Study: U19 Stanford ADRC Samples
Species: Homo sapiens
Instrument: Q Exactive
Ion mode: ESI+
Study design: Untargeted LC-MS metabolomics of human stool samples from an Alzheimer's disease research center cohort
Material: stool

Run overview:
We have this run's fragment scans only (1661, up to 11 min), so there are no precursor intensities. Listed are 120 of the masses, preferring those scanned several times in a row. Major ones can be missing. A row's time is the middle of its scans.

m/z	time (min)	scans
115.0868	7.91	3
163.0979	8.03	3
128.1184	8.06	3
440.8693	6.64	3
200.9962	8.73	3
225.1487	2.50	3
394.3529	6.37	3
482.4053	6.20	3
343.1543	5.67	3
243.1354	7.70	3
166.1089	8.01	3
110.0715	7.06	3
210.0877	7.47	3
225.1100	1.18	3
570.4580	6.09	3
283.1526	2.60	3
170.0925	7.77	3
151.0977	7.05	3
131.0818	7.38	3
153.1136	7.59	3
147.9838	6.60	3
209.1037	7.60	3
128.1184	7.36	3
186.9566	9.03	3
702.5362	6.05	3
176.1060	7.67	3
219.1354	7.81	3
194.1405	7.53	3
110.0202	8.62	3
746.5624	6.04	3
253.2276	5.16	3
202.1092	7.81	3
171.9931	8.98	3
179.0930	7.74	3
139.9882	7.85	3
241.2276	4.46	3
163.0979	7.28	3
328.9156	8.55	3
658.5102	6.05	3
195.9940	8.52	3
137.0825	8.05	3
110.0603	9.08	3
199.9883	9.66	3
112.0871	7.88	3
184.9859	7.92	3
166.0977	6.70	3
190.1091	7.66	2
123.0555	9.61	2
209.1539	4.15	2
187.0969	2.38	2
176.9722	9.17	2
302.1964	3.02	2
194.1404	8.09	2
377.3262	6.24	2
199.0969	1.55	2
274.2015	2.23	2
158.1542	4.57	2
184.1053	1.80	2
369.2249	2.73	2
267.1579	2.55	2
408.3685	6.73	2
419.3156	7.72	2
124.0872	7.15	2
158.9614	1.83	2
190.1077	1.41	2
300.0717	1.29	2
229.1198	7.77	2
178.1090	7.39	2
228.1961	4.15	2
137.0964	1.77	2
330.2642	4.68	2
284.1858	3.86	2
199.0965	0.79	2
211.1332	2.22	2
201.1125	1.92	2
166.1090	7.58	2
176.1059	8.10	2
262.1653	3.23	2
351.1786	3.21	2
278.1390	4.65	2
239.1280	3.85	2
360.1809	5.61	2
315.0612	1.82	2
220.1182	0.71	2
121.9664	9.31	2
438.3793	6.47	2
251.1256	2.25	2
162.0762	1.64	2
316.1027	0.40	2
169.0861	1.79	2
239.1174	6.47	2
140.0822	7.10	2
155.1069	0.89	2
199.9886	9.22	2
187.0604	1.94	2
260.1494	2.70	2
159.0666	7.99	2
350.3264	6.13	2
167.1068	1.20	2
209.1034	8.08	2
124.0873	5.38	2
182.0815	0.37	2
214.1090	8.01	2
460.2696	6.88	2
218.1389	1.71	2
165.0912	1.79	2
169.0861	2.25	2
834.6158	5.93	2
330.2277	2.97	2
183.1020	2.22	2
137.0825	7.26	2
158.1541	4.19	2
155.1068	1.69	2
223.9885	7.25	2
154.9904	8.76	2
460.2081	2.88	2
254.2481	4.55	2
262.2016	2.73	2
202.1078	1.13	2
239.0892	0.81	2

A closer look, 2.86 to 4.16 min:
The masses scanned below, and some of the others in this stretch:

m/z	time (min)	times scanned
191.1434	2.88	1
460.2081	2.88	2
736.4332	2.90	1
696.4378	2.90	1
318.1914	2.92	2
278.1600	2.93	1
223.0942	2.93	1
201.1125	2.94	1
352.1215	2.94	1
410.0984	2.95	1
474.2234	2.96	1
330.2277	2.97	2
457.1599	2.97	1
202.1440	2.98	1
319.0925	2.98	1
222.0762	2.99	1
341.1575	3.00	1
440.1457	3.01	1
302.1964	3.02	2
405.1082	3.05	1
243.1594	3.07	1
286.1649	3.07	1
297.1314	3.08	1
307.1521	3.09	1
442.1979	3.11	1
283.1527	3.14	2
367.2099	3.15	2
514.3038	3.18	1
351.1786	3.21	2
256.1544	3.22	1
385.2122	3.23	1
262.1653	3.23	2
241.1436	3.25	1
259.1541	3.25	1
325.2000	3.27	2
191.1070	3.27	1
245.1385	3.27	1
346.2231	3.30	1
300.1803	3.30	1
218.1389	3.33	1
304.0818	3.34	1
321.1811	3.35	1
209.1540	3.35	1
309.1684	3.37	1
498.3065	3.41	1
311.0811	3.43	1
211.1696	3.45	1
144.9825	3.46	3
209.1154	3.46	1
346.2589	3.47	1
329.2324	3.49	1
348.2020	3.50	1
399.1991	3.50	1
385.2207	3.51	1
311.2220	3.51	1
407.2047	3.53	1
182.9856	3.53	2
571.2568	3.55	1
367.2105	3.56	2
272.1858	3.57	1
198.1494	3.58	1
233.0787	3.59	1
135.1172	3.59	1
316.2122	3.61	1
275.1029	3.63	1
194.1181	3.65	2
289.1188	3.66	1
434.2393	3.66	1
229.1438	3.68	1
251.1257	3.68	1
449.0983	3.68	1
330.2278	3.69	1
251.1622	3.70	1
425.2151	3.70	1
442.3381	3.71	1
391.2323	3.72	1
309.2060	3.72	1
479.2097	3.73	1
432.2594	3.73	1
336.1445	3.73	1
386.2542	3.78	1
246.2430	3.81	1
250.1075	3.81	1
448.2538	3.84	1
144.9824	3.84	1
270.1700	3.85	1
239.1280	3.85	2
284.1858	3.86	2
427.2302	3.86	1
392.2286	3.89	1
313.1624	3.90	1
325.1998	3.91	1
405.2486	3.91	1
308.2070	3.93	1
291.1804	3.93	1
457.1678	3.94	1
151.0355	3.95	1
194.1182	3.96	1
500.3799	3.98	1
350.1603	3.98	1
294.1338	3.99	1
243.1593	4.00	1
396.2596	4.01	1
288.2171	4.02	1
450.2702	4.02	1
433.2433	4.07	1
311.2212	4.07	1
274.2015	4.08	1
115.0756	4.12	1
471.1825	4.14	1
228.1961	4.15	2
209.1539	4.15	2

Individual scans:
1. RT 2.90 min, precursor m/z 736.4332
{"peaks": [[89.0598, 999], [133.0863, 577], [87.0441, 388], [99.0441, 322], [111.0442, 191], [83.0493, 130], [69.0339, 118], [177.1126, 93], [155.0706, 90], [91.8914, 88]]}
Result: C32H66NO17+; most likely C32H62O17 as [M+NH4]+. No structure assigned.
Ranked candidates for C32H62O17 [M+NH4]+: OCCOCCOCCOCCOCCOCCOCCOC1COC2C(OCCOCCOCCOCCOCCOCCO)COC12 (in silico) (12%); something else (88%)

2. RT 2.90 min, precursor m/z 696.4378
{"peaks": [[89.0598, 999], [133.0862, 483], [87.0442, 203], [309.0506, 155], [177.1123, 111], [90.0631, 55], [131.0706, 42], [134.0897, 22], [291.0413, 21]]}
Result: Likely HO-PEG15-OH, OCCOCCOCCOCCOCCOCCOCCOCCOCCOCCOCCOCCOCCOCCOCCO (C30H62O16, [M+NH4]+). Class: Organooxygen compounds.
Ranked candidates for C30H62O16 [M+NH4]+: HO-PEG15-OH, OCCOCCOCCOCCOCCOCCOCCOCCOCCOCCOCCOCCOCCOCCOCCO (87%); something else (13%)

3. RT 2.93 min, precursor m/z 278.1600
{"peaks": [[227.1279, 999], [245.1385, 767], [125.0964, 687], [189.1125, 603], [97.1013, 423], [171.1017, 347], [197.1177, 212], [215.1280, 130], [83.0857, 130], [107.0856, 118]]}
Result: C12H24NO6+; most likely C12H20O6 as [M+NH4]+. No structure assigned.

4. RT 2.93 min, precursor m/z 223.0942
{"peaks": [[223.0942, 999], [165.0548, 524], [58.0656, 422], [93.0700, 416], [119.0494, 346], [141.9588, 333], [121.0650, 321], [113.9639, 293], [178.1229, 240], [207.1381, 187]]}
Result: C10H16NaO4+; most likely C10H16O4 as [M+Na]+. No structure assigned.

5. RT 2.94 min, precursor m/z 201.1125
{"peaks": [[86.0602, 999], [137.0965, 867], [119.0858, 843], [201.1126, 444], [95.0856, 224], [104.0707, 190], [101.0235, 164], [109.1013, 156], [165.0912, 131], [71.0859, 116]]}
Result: Appears at about the same time as scan 4, and the two masses fit one molecule, C10H16O4, as [M+Na]+ there and [M+H]+ here. That would make the ion C10H17O4+.

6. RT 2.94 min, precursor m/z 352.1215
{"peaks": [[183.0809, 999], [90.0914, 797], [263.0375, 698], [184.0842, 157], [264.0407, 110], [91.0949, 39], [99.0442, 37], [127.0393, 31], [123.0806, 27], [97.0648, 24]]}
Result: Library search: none. Tentative formulas, best first: C17H22NO5S+ 0.25. Low-mass fragments fit 90.0914 C4H12NO+.

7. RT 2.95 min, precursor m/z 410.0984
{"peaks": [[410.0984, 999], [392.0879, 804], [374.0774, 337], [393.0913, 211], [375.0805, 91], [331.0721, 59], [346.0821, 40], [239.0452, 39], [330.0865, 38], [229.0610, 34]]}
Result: C20H16N3O7+; most likely C20H15N3O7 as [M+H]+. No structure assigned.

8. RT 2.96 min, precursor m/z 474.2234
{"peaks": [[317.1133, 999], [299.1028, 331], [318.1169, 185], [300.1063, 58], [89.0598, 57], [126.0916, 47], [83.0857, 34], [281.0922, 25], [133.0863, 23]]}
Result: Composition C24H32N3O7+; not identified further.

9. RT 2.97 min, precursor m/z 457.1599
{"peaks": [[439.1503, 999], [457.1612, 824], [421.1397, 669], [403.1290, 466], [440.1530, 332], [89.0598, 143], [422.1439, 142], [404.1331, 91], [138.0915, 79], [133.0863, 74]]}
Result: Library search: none. Tentative formulas, best first: C21H26N2NaO8+ 0.11. Precursor loses H2O to 439.1503, 2 H2O to 421.1397, 3 H2O to 403.1290. Low-mass fragments fit 138.0915 C8H12NO+, 133.0863 C6H13O3+, 89.0598 C4H9O2+.

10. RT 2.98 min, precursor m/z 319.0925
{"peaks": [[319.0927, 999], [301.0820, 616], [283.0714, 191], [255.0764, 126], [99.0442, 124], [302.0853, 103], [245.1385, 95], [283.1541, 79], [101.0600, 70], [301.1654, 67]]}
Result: C15H15N2O6+; most likely C15H14N2O6 as [M+H]+. No structure assigned.
Ranked candidates for C15H14N2O6 [M+H]+: CC(=O)c1c(O)oc(=O)c(C(C)=Nc2ccc(O)c(N)c2)c1O (14%); CC1=C(C(=O)O)C(c2cccc([N+](=O)[O-])c2)C(C(=O)O)=C(C)N1 (5%); something else (81%)

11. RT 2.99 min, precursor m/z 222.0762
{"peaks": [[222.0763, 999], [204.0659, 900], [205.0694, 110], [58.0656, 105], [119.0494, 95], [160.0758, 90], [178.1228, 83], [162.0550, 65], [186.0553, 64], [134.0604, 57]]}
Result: Ion formula probably C11H12NO4+.

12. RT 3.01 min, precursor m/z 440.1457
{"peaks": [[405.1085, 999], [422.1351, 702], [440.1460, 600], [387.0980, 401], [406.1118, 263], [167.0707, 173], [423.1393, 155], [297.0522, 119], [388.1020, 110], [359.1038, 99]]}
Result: C22H22N3O7+; most likely C22H21N3O7 as [M+H]+. No structure assigned.

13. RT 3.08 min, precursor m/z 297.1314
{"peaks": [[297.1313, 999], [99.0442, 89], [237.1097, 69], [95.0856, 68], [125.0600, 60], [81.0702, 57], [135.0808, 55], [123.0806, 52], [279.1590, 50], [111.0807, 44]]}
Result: C13H22NaO6+; most likely C13H22O6 as [M+Na]+. No structure assigned.

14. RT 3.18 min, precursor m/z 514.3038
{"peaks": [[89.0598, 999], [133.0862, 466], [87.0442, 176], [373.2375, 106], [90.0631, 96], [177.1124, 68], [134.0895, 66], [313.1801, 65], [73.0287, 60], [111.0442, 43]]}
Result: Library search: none. Formula: undetermined. Low-mass fragments fit 133.0862 C6H13O3+, 89.0598 C4H9O2+, 87.0442 C4H7O2+, 73.0287 C3H5O2+. Commonly read as 133.0862 (polyethylene glycol unit), 89.0598 (polyethylene glycol unit), though other structures fit.

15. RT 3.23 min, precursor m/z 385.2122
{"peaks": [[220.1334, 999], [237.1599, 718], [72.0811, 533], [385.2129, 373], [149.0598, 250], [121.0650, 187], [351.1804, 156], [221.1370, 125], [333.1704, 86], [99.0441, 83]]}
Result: Composition C22H29N2O4+; not identified further.

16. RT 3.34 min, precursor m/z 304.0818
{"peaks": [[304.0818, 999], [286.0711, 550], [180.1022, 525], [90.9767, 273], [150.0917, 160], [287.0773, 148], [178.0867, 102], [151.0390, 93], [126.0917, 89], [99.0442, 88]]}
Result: Ion formula probably C15H14NO6+.

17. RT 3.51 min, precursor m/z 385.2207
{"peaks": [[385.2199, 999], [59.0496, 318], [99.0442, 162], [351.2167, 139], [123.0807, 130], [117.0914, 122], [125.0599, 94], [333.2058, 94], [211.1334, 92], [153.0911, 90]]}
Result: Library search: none. Formula: undetermined. Low-mass fragments fit 125.0599 C7H9O2+, 123.0807 C8H11O+, 117.0914 C6H13O2+, 99.0442 C5H7O2+, 59.0496 C3H7O+.

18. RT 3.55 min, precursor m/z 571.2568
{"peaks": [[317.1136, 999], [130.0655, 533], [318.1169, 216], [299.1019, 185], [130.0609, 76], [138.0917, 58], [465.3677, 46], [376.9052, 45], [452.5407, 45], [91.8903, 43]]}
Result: C32H35N4O6+; most likely C32H34N4O6 as [M+H]+. No structure assigned. A better scan would help confirm this.

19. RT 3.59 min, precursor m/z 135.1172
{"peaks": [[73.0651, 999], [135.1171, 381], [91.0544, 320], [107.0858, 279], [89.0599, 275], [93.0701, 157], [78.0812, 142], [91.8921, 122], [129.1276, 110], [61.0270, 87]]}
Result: Composition C10H15+; not identified further.

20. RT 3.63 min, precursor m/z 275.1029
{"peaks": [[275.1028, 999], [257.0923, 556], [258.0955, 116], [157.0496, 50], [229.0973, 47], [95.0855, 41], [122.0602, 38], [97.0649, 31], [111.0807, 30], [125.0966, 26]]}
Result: C14H15N2O4+; most likely C14H14N2O4 as [M+H]+. No structure assigned.

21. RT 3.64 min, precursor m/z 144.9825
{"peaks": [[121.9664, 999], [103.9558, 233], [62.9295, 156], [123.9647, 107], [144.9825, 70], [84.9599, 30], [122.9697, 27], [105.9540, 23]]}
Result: Likely inorganic or metal-containing ion.

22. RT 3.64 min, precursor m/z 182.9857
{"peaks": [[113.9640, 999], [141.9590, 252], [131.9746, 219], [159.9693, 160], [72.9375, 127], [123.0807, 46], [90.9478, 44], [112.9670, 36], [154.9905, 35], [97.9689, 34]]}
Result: Likely inorganic or metal-containing ion.

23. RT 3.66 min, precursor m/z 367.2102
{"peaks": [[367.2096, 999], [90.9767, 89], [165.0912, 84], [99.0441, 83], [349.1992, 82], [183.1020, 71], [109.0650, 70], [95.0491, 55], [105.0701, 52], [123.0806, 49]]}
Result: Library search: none. Formula: undetermined. Precursor loses H2O to 349.1992. Low-mass fragments fit 123.0806 C8H11O+, 109.0650 C7H9O+, 105.0701 C8H9+, 99.0441 C5H7O2+.

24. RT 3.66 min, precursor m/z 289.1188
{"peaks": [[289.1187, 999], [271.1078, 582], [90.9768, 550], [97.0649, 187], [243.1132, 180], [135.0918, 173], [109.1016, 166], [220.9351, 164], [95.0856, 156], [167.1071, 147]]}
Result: C15H17N2O4+; most likely C15H16N2O4 as [M+H]+. No structure assigned.
Ranked candidates for C15H16N2O4 [M+H]+: Apaziquone, Cn1c(C=CCO)c(CO)c2c1C(=O)C=C(N1CC1)C2=O (24%); something else (76%)

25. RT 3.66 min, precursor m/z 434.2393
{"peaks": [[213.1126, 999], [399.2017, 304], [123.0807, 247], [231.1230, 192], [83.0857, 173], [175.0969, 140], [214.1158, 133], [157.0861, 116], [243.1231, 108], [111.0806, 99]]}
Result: C20H36NO9+; most likely C20H32O9 as [M+NH4]+. No structure assigned.

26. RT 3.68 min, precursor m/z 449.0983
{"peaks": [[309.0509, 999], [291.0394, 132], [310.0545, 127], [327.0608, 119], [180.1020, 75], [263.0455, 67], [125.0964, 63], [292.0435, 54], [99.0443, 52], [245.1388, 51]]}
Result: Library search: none. Tentative formulas, best first: C15H21N4O10S+ 0.09. Low-mass fragments fit 125.0964 C8H13O+, 99.0443 C5H7O2+.

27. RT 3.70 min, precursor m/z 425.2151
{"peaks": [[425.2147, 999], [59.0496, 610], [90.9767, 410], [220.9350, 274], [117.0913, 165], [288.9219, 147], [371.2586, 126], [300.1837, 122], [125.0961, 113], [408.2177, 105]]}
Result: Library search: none. Formula: undetermined. Low-mass fragments fit 117.0913 C6H13O2+, 59.0496 C3H7O+.

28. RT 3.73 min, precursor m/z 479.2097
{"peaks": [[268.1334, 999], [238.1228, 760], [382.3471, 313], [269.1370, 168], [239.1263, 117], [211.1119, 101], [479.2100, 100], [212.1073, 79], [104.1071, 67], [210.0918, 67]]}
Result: C28H32ClN2O3+; most likely C28H31ClN2O3 as [M+H]+. No structure assigned. Class: Benzene and substituted derivatives.

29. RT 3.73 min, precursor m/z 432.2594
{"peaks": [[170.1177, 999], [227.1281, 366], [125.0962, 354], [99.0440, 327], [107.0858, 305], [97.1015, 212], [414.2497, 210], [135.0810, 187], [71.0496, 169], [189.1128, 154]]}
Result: Composition C21H38NO8+; not identified further.

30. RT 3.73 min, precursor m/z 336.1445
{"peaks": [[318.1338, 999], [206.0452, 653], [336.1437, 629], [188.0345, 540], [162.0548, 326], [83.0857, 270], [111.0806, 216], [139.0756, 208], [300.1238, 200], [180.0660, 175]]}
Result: C17H22NO6+; most likely C17H21NO6 as [M+H]+. No structure assigned.
Ranked candidates for C17H21NO6 [M+H]+: O=C(O)CCCCCCC(=O)NC(=Cc1ccc(O)cc1)C(=O)O (in silico) (7%); O=C(O)CCCCCCC(=O)C=CNc1ccc(O)c(C(=O)O)c1 (in silico) (6%); something else (87%)

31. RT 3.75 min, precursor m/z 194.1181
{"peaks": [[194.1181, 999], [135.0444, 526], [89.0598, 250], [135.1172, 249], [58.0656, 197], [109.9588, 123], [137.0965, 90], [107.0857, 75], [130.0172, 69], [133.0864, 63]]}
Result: Ion formula probably C11H16NO2+.

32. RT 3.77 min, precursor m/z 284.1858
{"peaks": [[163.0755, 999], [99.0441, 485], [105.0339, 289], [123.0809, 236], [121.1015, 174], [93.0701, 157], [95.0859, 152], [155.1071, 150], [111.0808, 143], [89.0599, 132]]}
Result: Ion formula probably C15H26NO4+.
Ranked candidates for C15H22O4 [M+NH4]+: 4,8-Dihydroxyeudesm-7(11)-en-12,8-olide, CC1=C2CC3C(C)(O)CCCC3(C)CC2(O)OC1=O (19%); CC12CCC(O)C(C)(C)C1CCC1=C2C(O)OC1=O (4%); 6beta,8beta-Dihydroxyeremophilenolide, CC1=C2C(O)C3(C)C(C)CCCC3CC2(O)OC1=O (3%); something else (74%)

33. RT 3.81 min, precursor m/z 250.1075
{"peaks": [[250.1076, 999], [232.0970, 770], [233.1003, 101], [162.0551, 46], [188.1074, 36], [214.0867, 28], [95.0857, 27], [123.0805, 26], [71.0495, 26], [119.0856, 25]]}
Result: C13H16NO4+; most likely C13H15NO4 as [M+H]+. No structure assigned.

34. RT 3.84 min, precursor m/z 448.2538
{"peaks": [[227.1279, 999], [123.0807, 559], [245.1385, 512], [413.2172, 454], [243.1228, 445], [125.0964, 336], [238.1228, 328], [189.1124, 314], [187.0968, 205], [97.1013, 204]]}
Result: Composition C21H38NO9+; not identified further.

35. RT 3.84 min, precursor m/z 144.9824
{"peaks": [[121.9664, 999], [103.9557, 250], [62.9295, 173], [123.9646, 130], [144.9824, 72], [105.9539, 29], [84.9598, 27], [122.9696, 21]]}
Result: Likely inorganic or metal-containing ion.

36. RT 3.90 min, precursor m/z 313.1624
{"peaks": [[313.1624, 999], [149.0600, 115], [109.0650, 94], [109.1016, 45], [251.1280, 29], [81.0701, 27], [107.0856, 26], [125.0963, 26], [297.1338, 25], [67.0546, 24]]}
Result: C14H26NaO6+; most likely C14H26O6 as [M+Na]+. No structure assigned. This ion alone may not settle the call.

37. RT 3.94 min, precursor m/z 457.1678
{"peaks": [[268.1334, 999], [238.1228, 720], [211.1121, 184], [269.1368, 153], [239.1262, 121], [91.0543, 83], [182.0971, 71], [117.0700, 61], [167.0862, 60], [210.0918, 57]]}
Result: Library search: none. Formula: undetermined. Low-mass fragments fit 117.0700 C9H9+, 91.0543 C7H7+.

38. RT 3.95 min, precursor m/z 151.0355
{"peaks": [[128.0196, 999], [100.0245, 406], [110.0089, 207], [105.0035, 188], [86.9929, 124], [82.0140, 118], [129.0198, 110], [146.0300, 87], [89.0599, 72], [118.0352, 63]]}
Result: Likely magnesium adduct ion: MgC5H7N2O2+.

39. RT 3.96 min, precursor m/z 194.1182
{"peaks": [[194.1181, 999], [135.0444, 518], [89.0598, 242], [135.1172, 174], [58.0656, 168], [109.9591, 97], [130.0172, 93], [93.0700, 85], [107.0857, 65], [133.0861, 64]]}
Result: C11H16NO2+; most likely C11H15NO2 as [M+H]+. No structure assigned. A better scan would help confirm this.

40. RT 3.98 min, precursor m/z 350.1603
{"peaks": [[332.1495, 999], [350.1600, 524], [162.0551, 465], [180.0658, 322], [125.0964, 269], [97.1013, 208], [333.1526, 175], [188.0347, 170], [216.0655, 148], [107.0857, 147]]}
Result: C18H24NO6+; most likely C18H23NO6 as [M+H]+. No structure assigned.

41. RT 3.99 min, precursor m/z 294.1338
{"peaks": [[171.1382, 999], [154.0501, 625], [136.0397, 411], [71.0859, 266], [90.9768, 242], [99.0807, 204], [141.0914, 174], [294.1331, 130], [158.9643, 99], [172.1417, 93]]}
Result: C15H20NO5+; most likely C15H19NO5 as [M+H]+. No structure assigned. Class: Benzene and substituted derivatives.
Ranked candidates for C15H19NO5 [M+H]+: CCCCCC(=O)CC(=O)Nc1ccc(O)c(C(=O)O)c1 (in silico) (13%); something else (87%)

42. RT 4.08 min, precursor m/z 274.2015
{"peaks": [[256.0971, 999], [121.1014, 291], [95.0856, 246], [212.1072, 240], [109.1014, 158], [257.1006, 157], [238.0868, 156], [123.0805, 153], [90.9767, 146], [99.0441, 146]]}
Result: Ion formula probably C14H28NO4+.

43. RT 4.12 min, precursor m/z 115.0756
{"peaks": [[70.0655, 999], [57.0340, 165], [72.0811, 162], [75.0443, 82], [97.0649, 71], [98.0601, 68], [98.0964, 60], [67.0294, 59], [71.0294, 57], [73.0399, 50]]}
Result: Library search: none. Formula: undetermined. Low-mass fragments fit 97.0649 C6H9O+, 75.0443 C3H7O2+, 70.0655 C4H8N+, 57.0340 C3H5O+. Commonly read as 70.0655 (proline immonium), though other structures fit.

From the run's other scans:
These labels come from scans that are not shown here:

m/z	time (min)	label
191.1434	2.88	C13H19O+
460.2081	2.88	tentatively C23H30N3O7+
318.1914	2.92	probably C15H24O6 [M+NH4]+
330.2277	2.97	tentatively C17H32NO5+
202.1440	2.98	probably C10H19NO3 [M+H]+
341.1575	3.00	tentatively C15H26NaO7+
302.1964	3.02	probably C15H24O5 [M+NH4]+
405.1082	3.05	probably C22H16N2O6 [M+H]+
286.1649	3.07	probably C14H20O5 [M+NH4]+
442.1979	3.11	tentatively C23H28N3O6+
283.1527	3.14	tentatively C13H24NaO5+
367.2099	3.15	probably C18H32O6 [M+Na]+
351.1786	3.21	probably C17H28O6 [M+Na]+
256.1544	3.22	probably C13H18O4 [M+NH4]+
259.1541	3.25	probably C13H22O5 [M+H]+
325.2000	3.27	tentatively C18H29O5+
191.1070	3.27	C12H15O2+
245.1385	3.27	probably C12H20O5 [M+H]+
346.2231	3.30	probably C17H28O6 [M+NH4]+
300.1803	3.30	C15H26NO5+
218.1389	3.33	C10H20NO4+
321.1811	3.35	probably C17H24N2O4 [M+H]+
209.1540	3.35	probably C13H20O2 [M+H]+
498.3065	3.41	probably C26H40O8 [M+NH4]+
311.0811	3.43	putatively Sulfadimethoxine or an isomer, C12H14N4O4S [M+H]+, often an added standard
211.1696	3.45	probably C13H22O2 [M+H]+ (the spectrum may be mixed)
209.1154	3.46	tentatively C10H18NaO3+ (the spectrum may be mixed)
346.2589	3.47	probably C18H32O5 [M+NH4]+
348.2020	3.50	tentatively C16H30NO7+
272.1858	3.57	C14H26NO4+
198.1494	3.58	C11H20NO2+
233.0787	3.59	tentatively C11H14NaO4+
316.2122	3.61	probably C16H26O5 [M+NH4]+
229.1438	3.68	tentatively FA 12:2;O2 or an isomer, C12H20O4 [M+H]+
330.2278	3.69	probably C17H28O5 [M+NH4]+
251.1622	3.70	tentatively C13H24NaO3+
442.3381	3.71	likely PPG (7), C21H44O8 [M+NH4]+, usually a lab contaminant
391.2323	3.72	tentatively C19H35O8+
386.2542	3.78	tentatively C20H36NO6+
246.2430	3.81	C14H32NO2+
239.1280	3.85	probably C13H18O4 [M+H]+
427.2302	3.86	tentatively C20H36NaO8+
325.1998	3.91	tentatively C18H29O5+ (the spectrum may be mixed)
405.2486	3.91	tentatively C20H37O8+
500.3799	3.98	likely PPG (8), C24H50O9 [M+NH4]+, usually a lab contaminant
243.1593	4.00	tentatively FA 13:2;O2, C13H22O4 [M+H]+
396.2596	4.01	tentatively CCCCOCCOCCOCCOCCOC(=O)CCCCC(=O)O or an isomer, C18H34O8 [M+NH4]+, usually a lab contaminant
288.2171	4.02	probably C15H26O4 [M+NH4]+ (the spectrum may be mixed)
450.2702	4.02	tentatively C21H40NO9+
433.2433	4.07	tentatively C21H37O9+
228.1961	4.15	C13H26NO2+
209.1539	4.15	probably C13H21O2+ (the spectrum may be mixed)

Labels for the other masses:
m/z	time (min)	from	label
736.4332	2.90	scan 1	probably C32H62O17 [M+NH4]+
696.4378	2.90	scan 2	likely HO-PEG15-OH, C30H62O16 [M+NH4]+, usually a lab contaminant
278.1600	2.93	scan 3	probably C12H20O6 [M+NH4]+
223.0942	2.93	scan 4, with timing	probably [M+Na]+ of the molecule that gives 201.1125 (C10H16O4)
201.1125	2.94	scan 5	probably C10H16O4 [M+H]+
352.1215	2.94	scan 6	not assigned
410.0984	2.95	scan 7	probably C20H15N3O7 [M+H]+
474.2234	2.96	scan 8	C24H32N3O7+
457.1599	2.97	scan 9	not assigned
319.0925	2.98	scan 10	probably C15H14N2O6 [M+H]+
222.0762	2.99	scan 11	tentatively C11H12NO4+
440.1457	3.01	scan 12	probably C22H21N3O7 [M+H]+
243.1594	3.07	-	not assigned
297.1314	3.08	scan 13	probably C13H22O6 [M+Na]+
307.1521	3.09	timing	probably [M+Na]+ of the molecule that gives 302.1964 (C15H24O5)
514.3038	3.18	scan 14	not assigned
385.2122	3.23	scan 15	C22H29N2O4+
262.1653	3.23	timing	probably [M+NH4]+ of the molecule that gives 245.1385 (C12H20O5)
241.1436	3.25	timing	probably [M+H-H2O]+ of the molecule that gives 259.1541 (C13H22O5)
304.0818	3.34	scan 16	tentatively C15H14NO6+
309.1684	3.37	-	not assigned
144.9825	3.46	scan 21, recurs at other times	probably an inorganic or metal-containing ion (perhaps background, or a peak's tail)
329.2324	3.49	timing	probably [M+H]+ of the molecule that gives 346.2589 (C18H32O5)
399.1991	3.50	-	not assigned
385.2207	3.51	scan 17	not assigned
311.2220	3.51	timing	probably [M+H-H2O]+ of the molecule that gives 346.2589 (C18H32O5)
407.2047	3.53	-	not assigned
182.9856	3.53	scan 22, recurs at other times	probably an inorganic or metal-containing ion (perhaps background, or a peak's tail)
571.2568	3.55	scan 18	probably C32H34N4O6 [M+H]+
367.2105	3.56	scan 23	not assigned
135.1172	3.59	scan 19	probably C10H15+
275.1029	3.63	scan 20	probably C14H14N2O4 [M+H]+
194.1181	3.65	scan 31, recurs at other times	tentatively C11H16NO2+ (perhaps background, or a peak's tail)
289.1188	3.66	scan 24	probably C15H16N2O4 [M+H]+
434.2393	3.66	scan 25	probably C20H32O9 [M+NH4]+
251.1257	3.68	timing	probably [M+Na]+ of the molecule that gives 229.1438 (tentatively FA 12:2;O2 or an isomer)
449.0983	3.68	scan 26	not assigned
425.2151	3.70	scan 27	not assigned
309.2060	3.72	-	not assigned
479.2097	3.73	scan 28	probably C28H31ClN2O3 [M+H]+
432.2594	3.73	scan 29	C21H38NO8+
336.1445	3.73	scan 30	probably C17H21NO6 [M+H]+
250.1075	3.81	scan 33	probably C13H15NO4 [M+H]+
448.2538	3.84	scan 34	C21H38NO9+
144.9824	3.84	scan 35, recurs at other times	probably an inorganic or metal-containing ion (perhaps background, or a peak's tail)
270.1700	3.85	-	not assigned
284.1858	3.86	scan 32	tentatively C15H26NO4+
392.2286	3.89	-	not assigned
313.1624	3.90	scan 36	probably C14H26O6 [M+Na]+
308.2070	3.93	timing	probably [M+NH4]+ of the molecule that gives 313.1624 (C14H26O6)
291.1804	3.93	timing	probably [M+H]+ of the molecule that gives 313.1624 (C14H26O6)
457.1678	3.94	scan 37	not assigned
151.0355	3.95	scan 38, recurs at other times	probably a magnesium adduct ion (perhaps background, or a peak's tail)
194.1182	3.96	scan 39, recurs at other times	probably C11H15NO2 [M+H]+ (perhaps background, or a peak's tail)
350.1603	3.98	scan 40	probably C18H23NO6 [M+H]+
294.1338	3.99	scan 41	probably C15H19NO5 [M+H]+
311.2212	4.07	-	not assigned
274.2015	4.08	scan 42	tentatively C14H28NO4+
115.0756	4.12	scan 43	not assigned
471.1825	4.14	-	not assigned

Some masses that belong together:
- At 2.94 min, 2 masses probably come from one molecule, C10H16O4: 201.1125 [M+H]+ and 223.0942 [M+Na]+.
- At 3.02 min, 2 masses probably come from one molecule, C15H24O5: 302.1964 [M+NH4]+ and 307.1521 [M+Na]+.
- At 3.25 min, 2 masses probably come from one molecule, C13H22O5: 259.1541 [M+H]+ and 241.1436 [M+H-H2O]+.
- At 3.27 min, 2 masses probably come from one molecule, C12H20O5: 245.1385 [M+H]+ and 262.1653 [M+NH4]+.
- At 3.47 min, 3 masses probably come from one molecule, C18H32O5: 346.2589 [M+NH4]+, 329.2324 [M+H]+ and 311.2220 [M+H-H2O]+.
- At 3.68 min, 2 masses probably come from one molecule, tentatively FA 12:2;O2 or an isomer (C12H20O4): 229.1438 [M+H]+ and 251.1257 [M+Na]+.
- At 3.90 min, 3 masses probably come from one molecule, C14H26O6: 313.1624 [M+Na]+, 291.1804 [M+H]+ and 308.2070 [M+NH4]+.